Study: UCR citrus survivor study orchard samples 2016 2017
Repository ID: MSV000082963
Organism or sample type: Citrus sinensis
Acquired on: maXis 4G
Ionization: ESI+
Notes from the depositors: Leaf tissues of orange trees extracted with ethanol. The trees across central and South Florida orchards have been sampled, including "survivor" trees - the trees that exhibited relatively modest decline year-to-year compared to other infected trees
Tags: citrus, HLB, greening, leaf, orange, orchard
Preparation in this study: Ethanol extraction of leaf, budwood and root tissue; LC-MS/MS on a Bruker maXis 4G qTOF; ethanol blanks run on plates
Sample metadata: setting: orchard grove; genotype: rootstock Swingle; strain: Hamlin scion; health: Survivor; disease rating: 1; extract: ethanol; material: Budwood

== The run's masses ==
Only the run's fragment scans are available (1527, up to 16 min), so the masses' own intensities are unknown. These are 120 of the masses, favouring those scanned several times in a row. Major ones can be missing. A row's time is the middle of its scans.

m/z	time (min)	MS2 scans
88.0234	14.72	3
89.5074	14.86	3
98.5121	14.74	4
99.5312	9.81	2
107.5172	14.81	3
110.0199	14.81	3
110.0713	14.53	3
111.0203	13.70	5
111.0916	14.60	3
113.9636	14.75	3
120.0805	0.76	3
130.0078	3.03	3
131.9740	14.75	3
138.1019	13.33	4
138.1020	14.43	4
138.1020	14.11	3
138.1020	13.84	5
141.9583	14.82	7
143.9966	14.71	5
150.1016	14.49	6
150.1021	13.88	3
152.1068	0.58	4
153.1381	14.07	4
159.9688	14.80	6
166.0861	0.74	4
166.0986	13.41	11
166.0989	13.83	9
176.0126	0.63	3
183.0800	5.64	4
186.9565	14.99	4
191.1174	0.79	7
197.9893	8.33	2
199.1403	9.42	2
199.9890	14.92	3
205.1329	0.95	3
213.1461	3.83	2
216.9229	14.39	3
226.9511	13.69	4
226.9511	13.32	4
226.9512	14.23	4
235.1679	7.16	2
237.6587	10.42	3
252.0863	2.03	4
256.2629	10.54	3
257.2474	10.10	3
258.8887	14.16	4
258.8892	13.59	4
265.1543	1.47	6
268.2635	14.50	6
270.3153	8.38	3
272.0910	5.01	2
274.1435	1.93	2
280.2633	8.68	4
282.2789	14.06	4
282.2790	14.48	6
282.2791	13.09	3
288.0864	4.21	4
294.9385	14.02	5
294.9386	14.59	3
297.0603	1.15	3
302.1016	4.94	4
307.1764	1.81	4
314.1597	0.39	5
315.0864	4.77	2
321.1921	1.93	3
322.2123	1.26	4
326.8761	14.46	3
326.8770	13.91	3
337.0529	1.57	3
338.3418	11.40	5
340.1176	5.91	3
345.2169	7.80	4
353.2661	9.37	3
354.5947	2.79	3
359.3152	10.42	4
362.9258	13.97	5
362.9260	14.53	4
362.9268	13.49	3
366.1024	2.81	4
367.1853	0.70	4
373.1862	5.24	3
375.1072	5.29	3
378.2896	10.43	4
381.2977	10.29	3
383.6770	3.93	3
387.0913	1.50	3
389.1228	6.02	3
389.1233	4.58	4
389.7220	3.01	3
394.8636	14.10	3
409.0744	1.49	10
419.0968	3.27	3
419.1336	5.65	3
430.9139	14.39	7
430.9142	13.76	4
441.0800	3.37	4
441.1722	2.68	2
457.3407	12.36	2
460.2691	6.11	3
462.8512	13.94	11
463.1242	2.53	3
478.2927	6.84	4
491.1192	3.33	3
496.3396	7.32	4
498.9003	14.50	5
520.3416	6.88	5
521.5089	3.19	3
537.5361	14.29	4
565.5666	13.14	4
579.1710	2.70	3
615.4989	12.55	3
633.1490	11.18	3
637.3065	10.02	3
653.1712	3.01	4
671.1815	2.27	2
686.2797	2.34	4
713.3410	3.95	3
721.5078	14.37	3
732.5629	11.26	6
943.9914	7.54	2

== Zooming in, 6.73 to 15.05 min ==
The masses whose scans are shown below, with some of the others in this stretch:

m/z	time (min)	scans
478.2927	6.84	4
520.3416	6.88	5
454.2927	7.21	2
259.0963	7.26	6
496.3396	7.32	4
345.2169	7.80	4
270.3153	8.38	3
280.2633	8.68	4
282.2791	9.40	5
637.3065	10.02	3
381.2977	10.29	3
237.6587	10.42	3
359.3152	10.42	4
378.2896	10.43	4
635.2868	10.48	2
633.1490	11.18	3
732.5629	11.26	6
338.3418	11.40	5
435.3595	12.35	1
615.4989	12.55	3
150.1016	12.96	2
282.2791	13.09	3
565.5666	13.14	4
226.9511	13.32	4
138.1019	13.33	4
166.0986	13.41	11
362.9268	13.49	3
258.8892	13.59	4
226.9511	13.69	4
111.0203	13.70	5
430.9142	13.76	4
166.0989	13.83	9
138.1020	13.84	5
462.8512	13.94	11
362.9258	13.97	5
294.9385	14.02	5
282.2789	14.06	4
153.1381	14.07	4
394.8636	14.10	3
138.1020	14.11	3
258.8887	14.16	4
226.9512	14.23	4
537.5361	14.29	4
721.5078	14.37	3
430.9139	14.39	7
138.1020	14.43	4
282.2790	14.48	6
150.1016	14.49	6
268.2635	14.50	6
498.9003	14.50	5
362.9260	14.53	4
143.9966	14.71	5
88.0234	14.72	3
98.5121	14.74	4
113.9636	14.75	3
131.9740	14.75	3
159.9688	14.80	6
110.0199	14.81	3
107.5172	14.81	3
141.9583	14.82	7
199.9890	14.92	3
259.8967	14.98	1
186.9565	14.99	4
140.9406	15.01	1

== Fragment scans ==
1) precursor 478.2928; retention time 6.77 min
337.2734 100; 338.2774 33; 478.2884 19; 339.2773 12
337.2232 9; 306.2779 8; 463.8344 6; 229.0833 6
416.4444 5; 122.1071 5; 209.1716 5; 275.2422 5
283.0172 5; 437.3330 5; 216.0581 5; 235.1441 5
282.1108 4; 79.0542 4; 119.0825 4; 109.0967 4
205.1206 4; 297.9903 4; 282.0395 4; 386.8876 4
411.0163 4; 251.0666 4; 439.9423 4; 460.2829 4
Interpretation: Fragments are those of a lysophosphatidylethanolamine. Mass fits LPE 18:2, C23H44NO7P, as [M+H]+.
Peak formulas, by exact mass:
  m/z 478.2884 C23H45NO7P+ precursor
  m/z 337.2734 C21H37O3+ loss of C2H8NO4P
  m/z 306.2779 C20H36NO+ loss of C3H9O6P
  m/z 282.1108 C10H21NO6P+ loss of C13H24O
  m/z 235.1441 C11H24O3P+
  m/z 229.0833 C7H18O6P+
  m/z 205.1206 C13H17O2+
  m/z 79.0542 C6H7+

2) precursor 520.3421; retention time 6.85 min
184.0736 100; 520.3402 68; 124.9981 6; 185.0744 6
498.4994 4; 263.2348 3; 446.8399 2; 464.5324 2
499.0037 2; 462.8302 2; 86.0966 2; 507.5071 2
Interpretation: C26H51NO7P+; most likely C26H50NO7P as [M+H]+. No structure assigned. Likely class: Glycerophospholipids.
Peak formulas, by exact mass:
  m/z 520.3402 C26H51NO7P+ precursor
  m/z 184.0736 C5H15NO4P+

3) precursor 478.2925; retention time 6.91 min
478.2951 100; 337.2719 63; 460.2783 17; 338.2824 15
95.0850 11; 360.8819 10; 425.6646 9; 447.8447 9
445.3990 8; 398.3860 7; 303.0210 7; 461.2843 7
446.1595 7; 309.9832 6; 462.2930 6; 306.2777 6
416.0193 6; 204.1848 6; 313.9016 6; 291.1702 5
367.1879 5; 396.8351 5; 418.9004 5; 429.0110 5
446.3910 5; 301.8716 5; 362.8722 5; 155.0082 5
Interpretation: [M+H]+ of LPE 18:2, C23H44NO7P (rule-based lipid annotation).
Peak formulas, by exact mass:
  m/z 478.2951 C23H45NO7P+ precursor
  m/z 460.2783 C23H43NO6P+ loss of H2O
  m/z 367.1879 C16H32O7P+ loss of C7H13N
  m/z 338.2824 C17H41NO3P+ loss of C6H4O4
  m/z 337.2719 C21H37O3+ loss of C2H8NO4P
  m/z 306.2777 C20H36NO+ loss of C3H9O6P
  m/z 291.1702 C14H28O4P+ loss of C9H17NO3
  m/z 95.0850 C7H11+

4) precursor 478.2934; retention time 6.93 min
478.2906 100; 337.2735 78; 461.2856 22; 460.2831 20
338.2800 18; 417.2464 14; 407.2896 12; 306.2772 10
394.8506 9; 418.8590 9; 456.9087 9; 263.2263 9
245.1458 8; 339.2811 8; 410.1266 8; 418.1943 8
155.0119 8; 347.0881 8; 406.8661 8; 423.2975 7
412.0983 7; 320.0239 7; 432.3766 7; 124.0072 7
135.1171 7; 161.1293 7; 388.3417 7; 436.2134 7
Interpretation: LPE 18:2, C23H44NO7P, [M+H]+; lysophosphatidylethanolamine by its class-specific fragments. Double-bond position and branching are not determined.
Peak formulas, by exact mass:
  m/z 478.2906 C23H45NO7P+ precursor
  m/z 460.2831 C23H43NO6P+ loss of H2O
  m/z 407.2896 C21H44O5P+ loss of C2HNO2
  m/z 338.2800 C17H41NO3P+ loss of C6H4O4
  m/z 337.2735 C21H37O3+ loss of C2H8NO4P
  m/z 306.2772 C20H36NO+ loss of C3H9O6P
  m/z 135.1171 C10H15+

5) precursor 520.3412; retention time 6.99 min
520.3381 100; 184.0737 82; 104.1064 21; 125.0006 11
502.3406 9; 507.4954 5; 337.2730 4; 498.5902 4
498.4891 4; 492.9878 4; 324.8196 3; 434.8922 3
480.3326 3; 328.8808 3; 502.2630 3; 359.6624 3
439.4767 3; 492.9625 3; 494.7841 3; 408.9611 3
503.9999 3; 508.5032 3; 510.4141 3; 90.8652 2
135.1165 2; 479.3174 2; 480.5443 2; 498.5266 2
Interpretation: Lipid: LPC 18:2 (C26H50NO7P, [M+H]+).
Peak formulas, by exact mass:
  m/z 520.3381 C26H51NO7P+ precursor
  m/z 337.2730 C21H37O3+ loss of C5H14NO4P
  m/z 184.0737 C5H15NO4P+
  m/z 125.0006 C2H6O4P+
  m/z 104.1064 C5H14NO+

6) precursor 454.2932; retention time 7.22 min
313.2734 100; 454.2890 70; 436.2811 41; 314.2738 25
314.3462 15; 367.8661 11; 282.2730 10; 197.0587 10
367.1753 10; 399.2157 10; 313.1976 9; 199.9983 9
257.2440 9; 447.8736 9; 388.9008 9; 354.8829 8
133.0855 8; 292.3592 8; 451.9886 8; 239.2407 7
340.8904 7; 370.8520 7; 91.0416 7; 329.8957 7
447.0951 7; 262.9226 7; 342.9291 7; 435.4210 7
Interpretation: Level 3: LPE 16:0 | C21H44NO7P | [M+H]+.
Peak formulas, by exact mass:
  m/z 454.2890 C21H45NO7P+ precursor
  m/z 436.2811 C21H43NO6P+ loss of H2O
  m/z 313.2734 C19H37O3+ loss of C2H8NO4P
  m/z 133.0855 C6H13O3+

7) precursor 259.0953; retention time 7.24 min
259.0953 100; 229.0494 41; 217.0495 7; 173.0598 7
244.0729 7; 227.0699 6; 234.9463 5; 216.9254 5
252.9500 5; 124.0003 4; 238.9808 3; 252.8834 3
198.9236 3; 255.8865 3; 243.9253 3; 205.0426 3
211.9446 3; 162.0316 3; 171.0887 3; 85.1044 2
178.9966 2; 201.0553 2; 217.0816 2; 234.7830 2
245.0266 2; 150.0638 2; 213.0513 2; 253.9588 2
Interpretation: The ion is C15H15O4+.
Candidates for C15H14O4 [M+H]+, with the chance of each:
  5-Methoxyseselin, COc1cc2c(c3oc(=O)ccc13)C=CC(C)(C)O2 (24%)
  Xanthoxyletin, COc1c2c(cc3oc(=O)ccc13)OC(C)(C)C=C2 (13%)
  Alloxanthoxyletin, COc1cc2oc(=O)ccc2c2c1C=CC(C)(C)O2 (4%)
  not listed (59%)
Peak formulas, by exact mass:
  m/z 259.0953 C15H15O4+ precursor
  m/z 229.0494 C13H9O4+ loss of C2H6
  m/z 227.0699 C14H11O3+ loss of CH4O
  m/z 217.0495 C12H9O4+ loss of C3H6
  m/z 201.0553 C12H9O3+ loss of C3H6O
  m/z 173.0598 C11H9O2+ loss of C4H6O2

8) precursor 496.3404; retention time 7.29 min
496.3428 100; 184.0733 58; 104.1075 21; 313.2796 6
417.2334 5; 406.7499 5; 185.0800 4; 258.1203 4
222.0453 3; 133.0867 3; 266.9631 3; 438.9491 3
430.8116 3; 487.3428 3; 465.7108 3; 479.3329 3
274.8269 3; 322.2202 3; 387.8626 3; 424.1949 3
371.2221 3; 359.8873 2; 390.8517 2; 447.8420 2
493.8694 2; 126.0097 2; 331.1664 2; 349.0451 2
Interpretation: LPC 16:0, C24H50NO7P, [M+H]+; lysophosphatidylcholine by its class-specific fragments.
Peak formulas, by exact mass:
  m/z 496.3428 C24H51NO7P+ precursor
  m/z 371.2221 C16H36O7P+ loss of C8H15N
  m/z 185.0800 C9H13O4+
  m/z 184.0733 C5H15NO4P+
  m/z 104.1075 C5H14NO+

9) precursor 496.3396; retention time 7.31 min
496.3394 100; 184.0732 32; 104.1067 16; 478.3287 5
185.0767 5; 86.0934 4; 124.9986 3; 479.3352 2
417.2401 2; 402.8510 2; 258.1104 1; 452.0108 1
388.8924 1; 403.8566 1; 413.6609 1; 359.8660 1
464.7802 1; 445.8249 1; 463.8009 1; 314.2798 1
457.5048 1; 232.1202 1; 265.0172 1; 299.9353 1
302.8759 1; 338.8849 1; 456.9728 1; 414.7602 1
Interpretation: lysophosphatidylcholine; LPC 16:0; C24H50NO7P; [M+H]+.
Peak formulas, by exact mass:
  m/z 496.3394 C24H51NO7P+ precursor
  m/z 478.3287 C24H49NO6P+ loss of H2O
  m/z 184.0732 C5H15NO4P+
  m/z 124.9986 C2H6O4P+
  m/z 104.1067 C5H14NO+

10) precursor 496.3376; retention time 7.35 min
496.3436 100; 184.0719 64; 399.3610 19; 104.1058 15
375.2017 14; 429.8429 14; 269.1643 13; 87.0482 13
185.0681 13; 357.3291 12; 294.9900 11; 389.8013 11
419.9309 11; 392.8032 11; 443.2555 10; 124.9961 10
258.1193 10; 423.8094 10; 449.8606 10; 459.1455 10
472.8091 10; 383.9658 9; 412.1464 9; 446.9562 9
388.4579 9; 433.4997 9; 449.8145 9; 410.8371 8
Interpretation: [M+H]+ of LPC 16:0, C24H50NO7P (rule-based lipid annotation).
Peak formulas, by exact mass:
  m/z 496.3436 C24H51NO7P+ precursor
  m/z 184.0719 C5H15NO4P+
  m/z 104.1058 C5H14NO+

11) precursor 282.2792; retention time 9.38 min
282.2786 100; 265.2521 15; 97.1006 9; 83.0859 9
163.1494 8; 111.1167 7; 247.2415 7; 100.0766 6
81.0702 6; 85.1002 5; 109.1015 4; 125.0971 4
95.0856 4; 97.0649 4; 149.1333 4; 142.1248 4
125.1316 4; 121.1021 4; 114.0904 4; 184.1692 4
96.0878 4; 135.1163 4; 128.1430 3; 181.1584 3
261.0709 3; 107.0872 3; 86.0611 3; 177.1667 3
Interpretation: [M+H]+ of C18H35NO. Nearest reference: FA 18:1 amide; the fit is partial. The chain is known only by its carbons and double bonds. Class: fatty acid amide.
Peak formulas, by exact mass:
  m/z 282.2786 C18H36NO+ precursor
  m/z 265.2521 C18H33O+ loss of NH3
  m/z 247.2415 C18H31+ loss of H2O + NH3
  m/z 184.1692 C11H22NO+ loss of C7H14
  m/z 181.1584 C12H21O+ loss of C6H15N
  m/z 149.1333 C11H17+
  m/z 135.1163 C10H15+
  m/z 125.1316 C9H17+ loss of C9H19NO
  m/z 125.0971 C8H13O+ loss of C10H23N
  m/z 121.1021 C9H13+
  m/z 114.0904 C6H12NO+ loss of C12H24
  m/z 111.1167 C8H15+ loss of C10H21NO
  m/z 109.1015 C8H13+ loss of C10H23NO
  m/z 100.0766 C5H10NO+ loss of C13H26
  m/z 97.1006 C7H13+ loss of C11H23NO
  m/z 97.0649 C6H9O+ loss of C12H27N
  m/z 95.0856 C7H11+ loss of C11H25NO
  m/z 86.0611 C4H8NO+ loss of C14H28
  m/z 85.1002 C6H13+ loss of C12H23NO
  m/z 83.0859 C6H11+ loss of C12H25NO
  m/z 81.0702 C6H9+

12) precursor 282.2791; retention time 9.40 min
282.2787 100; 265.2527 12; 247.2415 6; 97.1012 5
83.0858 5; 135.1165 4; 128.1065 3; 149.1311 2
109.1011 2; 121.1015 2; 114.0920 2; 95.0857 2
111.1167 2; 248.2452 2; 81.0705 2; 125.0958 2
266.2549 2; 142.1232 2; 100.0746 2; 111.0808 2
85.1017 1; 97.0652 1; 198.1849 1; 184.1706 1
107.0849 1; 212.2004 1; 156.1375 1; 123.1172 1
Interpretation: The ion is C18H36NO+. Likely class: Fatty Acyls.
Peak formulas, by exact mass:
  m/z 282.2787 C18H36NO+ precursor
  m/z 265.2527 C18H33O+ loss of NH3
  m/z 247.2415 C18H31+ loss of H2O + NH3
  m/z 212.2004 C13H26NO+ loss of C5H10
  m/z 198.1849 C12H24NO+ loss of C6H12
  m/z 184.1706 C11H22NO+ loss of C7H14
  m/z 156.1375 C9H18NO+ loss of C9H18
  m/z 149.1311 C11H17+
  m/z 142.1232 C8H16NO+ loss of C10H20
  m/z 135.1165 C10H15+
  m/z 128.1065 C7H14NO+ loss of C11H22
  m/z 125.0958 C8H13O+ loss of C10H23N
  m/z 123.1172 C9H15+ loss of C9H21NO
  m/z 121.1015 C9H13+
  m/z 114.0920 C6H12NO+ loss of C12H24
  m/z 111.1167 C8H15+ loss of C10H21NO
  m/z 111.0808 C7H11O+ loss of C11H25N
  m/z 109.1011 C8H13+ loss of C10H23NO
  m/z 107.0849 C8H11+
  m/z 100.0746 C5H10NO+ loss of C13H26
  m/z 97.1012 C7H13+ loss of C11H23NO
  m/z 97.0652 C6H9O+ loss of C12H27N
  m/z 95.0857 C7H11+ loss of C11H25NO
  m/z 85.1017 C6H13+ loss of C12H23NO
  m/z 83.0858 C6H11+ loss of C12H25NO
  m/z 81.0705 C6H9+

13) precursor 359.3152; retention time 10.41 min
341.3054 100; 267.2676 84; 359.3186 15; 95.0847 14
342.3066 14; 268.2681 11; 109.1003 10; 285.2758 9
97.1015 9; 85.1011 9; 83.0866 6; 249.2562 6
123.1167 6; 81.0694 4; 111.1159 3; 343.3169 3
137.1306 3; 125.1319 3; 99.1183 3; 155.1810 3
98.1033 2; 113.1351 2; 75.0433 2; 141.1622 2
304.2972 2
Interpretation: The ion is C21H43O4+. Likely class: Glycerolipids.
Peak formulas, by exact mass:
  m/z 359.3186 C21H43O4+ precursor
  m/z 341.3054 C21H41O3+ loss of H2O
  m/z 267.2676 C18H35O+ loss of C3H8O3
  m/z 249.2562 C18H33+
  m/z 123.1167 C9H15+
  m/z 109.1003 C8H13+
  m/z 97.1015 C7H13+
  m/z 95.0847 C7H11+
  m/z 85.1011 C6H13+
  m/z 83.0866 C6H11+
  m/z 81.0694 C6H9+

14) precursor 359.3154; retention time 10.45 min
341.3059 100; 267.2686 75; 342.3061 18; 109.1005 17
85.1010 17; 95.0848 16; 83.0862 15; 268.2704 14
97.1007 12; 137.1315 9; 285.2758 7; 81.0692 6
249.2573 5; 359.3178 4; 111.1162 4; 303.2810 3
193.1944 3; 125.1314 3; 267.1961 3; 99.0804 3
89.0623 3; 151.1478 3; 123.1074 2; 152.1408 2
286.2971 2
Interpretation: The ion is C21H43O4+. Likely class: Glycerolipids.
Peak formulas, by exact mass:
  m/z 359.3178 C21H43O4+ precursor
  m/z 341.3059 C21H41O3+ loss of H2O
  m/z 267.2686 C18H35O+ loss of C3H8O3
  m/z 249.2573 C18H33+
  m/z 137.1315 C10H17+
  m/z 111.1162 C8H15+
  m/z 109.1005 C8H13+
  m/z 97.1007 C7H13+
  m/z 95.0848 C7H11+
  m/z 85.1010 C6H13+
  m/z 83.0862 C6H11+
  m/z 81.0692 C6H9+

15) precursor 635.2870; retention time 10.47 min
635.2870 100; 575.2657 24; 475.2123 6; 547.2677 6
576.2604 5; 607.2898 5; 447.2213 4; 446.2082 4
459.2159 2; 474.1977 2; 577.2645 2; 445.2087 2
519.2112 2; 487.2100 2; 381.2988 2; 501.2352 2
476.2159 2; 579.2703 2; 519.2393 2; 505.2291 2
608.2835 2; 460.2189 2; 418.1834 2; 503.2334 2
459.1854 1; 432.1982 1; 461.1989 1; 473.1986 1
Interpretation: C37H39N4O6+; most likely C37H38N4O6 as [M+H]+. No structure assigned. Likely class: Tetrapyrroles and derivatives.
Peak formulas, by exact mass:
  m/z 635.2870 C37H39N4O6+ precursor
  m/z 607.2898 C36H39N4O5+ loss of CO
  m/z 575.2657 C35H35N4O4+ loss of C2H4O2
  m/z 547.2677 C34H35N4O3+ loss of C3H4O3
  m/z 519.2393 C32H31N4O3+ loss of C5H8O3
  m/z 503.2334 C33H31N2O3+ loss of C4H8N2O3
  m/z 501.2352 C30H33N2O5+ loss of C7H6N2O
  m/z 474.1977 C34H24N3+
  m/z 432.1982 C30H26NO2+

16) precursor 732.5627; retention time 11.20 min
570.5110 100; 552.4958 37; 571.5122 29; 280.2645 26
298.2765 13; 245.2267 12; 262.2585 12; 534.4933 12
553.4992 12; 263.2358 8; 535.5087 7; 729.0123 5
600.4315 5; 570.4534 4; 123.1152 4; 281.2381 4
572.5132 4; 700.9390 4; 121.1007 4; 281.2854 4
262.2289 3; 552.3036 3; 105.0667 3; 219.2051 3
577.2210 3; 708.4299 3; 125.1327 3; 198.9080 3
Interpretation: C40H78NO10+; most likely C40H77NO10 as [M+H]+. No structure assigned. Likely class: Sphingolipids.
Peak formulas, by exact mass:
  m/z 570.5110 C34H68NO5+ loss of C6H10O5
  m/z 552.4958 C34H66NO4+ loss of C6H12O6
  m/z 535.5087 C35H67O3+ loss of C5H11NO7
  m/z 298.2765 C18H36NO2+
  m/z 280.2645 C18H34NO+
  m/z 263.2358 C18H31O+
  m/z 245.2267 C18H29+

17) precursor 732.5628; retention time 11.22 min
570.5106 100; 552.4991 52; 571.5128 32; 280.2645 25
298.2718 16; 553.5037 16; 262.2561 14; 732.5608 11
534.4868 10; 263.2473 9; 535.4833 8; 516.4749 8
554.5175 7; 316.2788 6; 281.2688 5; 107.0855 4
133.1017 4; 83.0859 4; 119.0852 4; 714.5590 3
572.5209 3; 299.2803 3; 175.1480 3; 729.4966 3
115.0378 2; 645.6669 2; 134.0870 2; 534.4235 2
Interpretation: C40H78NO10+; most likely C40H77NO10 as [M+H]+. No structure assigned. Likely class: Sphingolipids.
Peak formulas, by exact mass:
  m/z 732.5608 C40H78NO10+ precursor
  m/z 570.5106 C34H68NO5+ loss of C6H10O5
  m/z 554.5175 C34H68NO4+ loss of C6H10O6
  m/z 552.4991 C34H66NO4+ loss of C6H12O6
  m/z 535.4833 C38H63O+
  m/z 534.4868 C34H64NO3+ loss of C6H14O7
  m/z 298.2718 C18H36NO2+
  m/z 280.2645 C18H34NO+
  m/z 133.1017 C10H13+
  m/z 107.0855 C8H11+
  m/z 83.0859 C6H11+

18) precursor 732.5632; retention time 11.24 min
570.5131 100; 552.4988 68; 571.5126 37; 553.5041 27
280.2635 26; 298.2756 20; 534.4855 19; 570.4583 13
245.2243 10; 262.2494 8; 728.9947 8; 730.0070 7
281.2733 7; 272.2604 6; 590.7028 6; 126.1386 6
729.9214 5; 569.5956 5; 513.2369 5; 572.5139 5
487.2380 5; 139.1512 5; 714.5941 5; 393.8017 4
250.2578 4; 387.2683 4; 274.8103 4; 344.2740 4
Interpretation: C40H78NO10+; most likely C40H77NO10 as [M+H]+. No structure assigned. Likely class: Sphingolipids.
Peak formulas, by exact mass:
  m/z 571.5126 C38H67O3+
  m/z 570.5131 C34H68NO5+ loss of C6H10O5
  m/z 552.4988 C34H66NO4+ loss of C6H12O6
  m/z 534.4855 C34H64NO3+ loss of C6H14O7
  m/z 387.2683 C28H35O+
  m/z 298.2756 C18H36NO2+
  m/z 280.2635 C18H34NO+
  m/z 272.2604 C16H34NO2+
  m/z 245.2243 C18H29+

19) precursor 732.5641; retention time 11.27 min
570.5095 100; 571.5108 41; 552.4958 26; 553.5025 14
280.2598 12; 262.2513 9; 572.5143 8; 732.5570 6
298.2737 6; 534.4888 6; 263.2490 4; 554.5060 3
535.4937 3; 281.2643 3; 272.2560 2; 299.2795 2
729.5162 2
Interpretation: C40H78NO10+; most likely C40H77NO10 as [M+H]+. No structure assigned. Likely class: Sphingolipids.
Peak formulas, by exact mass:
  m/z 732.5570 C40H78NO10+ precursor
  m/z 570.5095 C34H68NO5+ loss of C6H10O5
  m/z 553.5025 C38H65O2+
  m/z 552.4958 C34H66NO4+ loss of C6H12O6
  m/z 534.4888 C34H64NO3+ loss of C6H14O7
  m/z 298.2737 C18H36NO2+
  m/z 262.2513 C18H32N+

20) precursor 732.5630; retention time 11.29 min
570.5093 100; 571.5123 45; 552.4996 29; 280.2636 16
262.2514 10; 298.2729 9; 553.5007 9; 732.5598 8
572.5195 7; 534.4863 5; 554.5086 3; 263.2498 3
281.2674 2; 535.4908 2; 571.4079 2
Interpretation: C40H78NO10+; most likely C40H77NO10 as [M+H]+. No structure assigned. Likely class: Sphingolipids.
Peak formulas, by exact mass:
  m/z 732.5598 C40H78NO10+ precursor
  m/z 572.5195 C34H70NO5+ loss of C6H8O5
  m/z 570.5093 C34H68NO5+ loss of C6H10O5
  m/z 552.4996 C34H66NO4+ loss of C6H12O6
  m/z 534.4863 C34H64NO3+ loss of C6H14O7
  m/z 298.2729 C18H36NO2+
  m/z 280.2636 C18H34NO+
  m/z 262.2514 C18H32N+

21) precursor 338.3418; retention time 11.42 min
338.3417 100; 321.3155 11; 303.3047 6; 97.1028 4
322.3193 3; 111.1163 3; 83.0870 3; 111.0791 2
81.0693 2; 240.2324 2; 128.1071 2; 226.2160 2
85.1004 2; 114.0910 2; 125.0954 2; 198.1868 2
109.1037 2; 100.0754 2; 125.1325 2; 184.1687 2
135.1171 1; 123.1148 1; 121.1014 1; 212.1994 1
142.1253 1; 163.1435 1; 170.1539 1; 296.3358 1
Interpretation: C22H44NO+; most likely C22H43NO as [M+H]+. No structure assigned.
Peak formulas, by exact mass:
  m/z 338.3417 C22H44NO+ precursor
  m/z 321.3155 C22H41O+ loss of NH3
  m/z 303.3047 C22H39+ loss of H2O + NH3
  m/z 240.2324 C15H30NO+ loss of C7H14
  m/z 226.2160 C14H28NO+ loss of C8H16
  m/z 212.1994 C13H26NO+ loss of C9H18
  m/z 198.1868 C12H24NO+ loss of C10H20
  m/z 184.1687 C11H22NO+ loss of C11H22
  m/z 170.1539 C10H20NO+ loss of C12H24
  m/z 135.1171 C10H15+
  m/z 128.1071 C7H14NO+
  m/z 125.1325 C9H17+
  m/z 125.0954 C8H13O+
  m/z 121.1014 C9H13+
  m/z 114.0910 C6H12NO+
  m/z 111.1163 C8H15+
  m/z 111.0791 C7H11O+
  m/z 100.0754 C5H10NO+
  m/z 85.1004 C6H13+
  m/z 81.0693 C6H9+

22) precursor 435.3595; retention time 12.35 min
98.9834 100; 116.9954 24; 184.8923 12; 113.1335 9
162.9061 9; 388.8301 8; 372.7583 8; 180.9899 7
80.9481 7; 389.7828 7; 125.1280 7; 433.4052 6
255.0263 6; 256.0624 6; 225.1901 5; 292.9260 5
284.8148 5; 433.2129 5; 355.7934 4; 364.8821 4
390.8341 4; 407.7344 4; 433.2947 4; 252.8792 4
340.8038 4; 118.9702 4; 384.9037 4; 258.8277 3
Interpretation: The ion is C24H52O4P+. Likely class: Organic phosphoric acids and derivatives.
Candidates for C24H51O4P [M+H]+, with the chance of each:
  Tris(2-ethylhexyl)phosphate, CCCCC(CC)COP(=O)(OCC(CC)CCCC)OCC(CC)CCCC (25%)
  not listed (75%)
Peak formulas, by exact mass:
  m/z 113.1335 C8H17+
  m/z 98.9834 H4O4P+

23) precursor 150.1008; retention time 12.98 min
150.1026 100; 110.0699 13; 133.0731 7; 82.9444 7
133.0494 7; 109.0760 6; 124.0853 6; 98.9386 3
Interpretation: Losses from the precursor: NH3 to 133.0731. No confident formula. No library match.

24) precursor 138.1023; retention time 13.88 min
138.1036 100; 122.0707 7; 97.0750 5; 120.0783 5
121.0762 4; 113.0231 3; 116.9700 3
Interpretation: The ion is C7H12N3+.
Peak formulas, by exact mass:
  m/z 138.1036 C7H12N3+ precursor
  m/z 122.0707 C6H8N3+ loss of CH4
  m/z 121.0762 C7H9N2+ loss of NH3
  m/z 97.0750 C5H9N2+ loss of C2H3N

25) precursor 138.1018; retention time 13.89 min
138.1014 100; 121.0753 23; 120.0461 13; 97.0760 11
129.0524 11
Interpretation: The ion is C7H12N3+.
Peak formulas, by exact mass:
  m/z 138.1014 C7H12N3+ precursor
  m/z 121.0753 C7H9N2+ loss of NH3
  m/z 97.0760 C5H9N2+ loss of C2H3N

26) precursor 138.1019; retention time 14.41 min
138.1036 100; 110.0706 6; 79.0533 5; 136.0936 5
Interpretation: C7H12N3+; most likely C7H11N3 as [M+H]+. No structure assigned.
Candidates for C7H11N3 [M+H]+, with the chance of each:
  4,5,6,7-tetrahydroindazol-2-amine, Nn1cc2c(n1)CCCC2 (8%)
  2-cyclopropyl-4,5-dimethyltriazole, Cc1nn(C2CC2)nc1C (3%)
  not listed (89%)
Peak formulas, by exact mass:
  m/z 138.1036 C7H12N3+ precursor
  m/z 110.0706 C5H8N3+ loss of C2H4
  m/z 79.0533 C6H7+ loss of CH5N3

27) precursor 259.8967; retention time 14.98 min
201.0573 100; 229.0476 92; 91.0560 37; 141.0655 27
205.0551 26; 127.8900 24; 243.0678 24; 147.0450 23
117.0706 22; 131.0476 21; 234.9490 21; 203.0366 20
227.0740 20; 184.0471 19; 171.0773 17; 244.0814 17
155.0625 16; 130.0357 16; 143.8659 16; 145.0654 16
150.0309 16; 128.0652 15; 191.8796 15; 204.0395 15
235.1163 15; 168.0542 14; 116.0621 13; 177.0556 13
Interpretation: No confident formula. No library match.

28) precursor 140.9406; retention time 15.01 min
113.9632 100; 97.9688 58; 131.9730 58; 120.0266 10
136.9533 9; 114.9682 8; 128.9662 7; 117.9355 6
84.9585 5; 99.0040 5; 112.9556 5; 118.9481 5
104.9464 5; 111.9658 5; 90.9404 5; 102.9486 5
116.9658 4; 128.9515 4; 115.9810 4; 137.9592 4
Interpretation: Reads as inorganic or metal-containing ion.

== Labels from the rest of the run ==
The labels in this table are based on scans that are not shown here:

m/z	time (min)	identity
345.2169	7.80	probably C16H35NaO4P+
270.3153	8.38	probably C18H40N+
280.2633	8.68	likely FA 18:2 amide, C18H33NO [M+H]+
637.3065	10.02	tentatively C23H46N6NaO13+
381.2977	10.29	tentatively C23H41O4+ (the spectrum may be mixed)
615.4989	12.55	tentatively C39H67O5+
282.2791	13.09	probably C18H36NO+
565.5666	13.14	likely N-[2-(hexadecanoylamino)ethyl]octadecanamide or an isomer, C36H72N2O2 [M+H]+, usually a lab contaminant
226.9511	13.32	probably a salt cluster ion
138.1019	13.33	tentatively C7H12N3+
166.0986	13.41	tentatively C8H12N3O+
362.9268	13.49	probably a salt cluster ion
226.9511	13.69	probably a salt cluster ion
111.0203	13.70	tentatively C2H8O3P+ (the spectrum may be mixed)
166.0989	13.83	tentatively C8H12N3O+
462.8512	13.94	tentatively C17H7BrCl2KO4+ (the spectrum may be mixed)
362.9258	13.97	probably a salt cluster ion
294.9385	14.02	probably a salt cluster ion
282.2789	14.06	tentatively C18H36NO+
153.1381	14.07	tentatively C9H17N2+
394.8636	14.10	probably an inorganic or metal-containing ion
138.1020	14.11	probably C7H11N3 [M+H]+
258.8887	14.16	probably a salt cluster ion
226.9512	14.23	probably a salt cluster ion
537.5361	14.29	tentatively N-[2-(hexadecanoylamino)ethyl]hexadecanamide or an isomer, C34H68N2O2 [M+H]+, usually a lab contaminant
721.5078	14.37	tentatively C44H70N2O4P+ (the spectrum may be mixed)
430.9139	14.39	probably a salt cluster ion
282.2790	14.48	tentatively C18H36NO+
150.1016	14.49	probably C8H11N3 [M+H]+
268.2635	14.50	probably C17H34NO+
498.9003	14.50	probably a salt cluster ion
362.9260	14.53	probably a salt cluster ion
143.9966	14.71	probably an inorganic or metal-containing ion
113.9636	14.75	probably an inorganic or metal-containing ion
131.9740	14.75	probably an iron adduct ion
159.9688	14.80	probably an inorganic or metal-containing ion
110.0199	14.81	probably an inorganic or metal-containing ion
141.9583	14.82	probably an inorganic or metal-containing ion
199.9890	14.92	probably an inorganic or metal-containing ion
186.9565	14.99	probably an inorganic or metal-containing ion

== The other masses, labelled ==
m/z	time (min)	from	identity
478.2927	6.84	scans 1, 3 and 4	LPE 18:2, C23H44NO7P [M+H]+
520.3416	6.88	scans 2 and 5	LPC 18:2, C26H50NO7P [M+H]+
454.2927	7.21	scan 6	LPE 16:0, C21H44NO7P [M+H]+
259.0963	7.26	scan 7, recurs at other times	C15H15O4+ (perhaps background, or a peak's tail)
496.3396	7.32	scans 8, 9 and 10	LPC 16:0, C24H50NO7P [M+H]+
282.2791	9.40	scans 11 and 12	tentatively FA 18:1 amide or an isomer, C18H35NO [M+H]+, usually a lab contaminant
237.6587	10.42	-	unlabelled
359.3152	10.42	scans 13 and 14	C21H43O4+
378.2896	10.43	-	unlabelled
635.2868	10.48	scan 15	probably C37H38N4O6 [M+H]+
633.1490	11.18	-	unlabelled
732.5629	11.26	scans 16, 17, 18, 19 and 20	probably C40H77NO10 [M+H]+
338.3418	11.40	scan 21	probably C22H43NO [M+H]+
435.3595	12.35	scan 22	C24H52O4P+
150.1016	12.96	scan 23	unlabelled
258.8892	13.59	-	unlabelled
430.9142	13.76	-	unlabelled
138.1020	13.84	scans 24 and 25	C7H12N3+
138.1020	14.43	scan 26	probably C7H11N3 [M+H]+
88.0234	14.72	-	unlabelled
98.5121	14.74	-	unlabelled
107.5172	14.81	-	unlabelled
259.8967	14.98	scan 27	unlabelled
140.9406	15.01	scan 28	probably an inorganic or metal-containing ion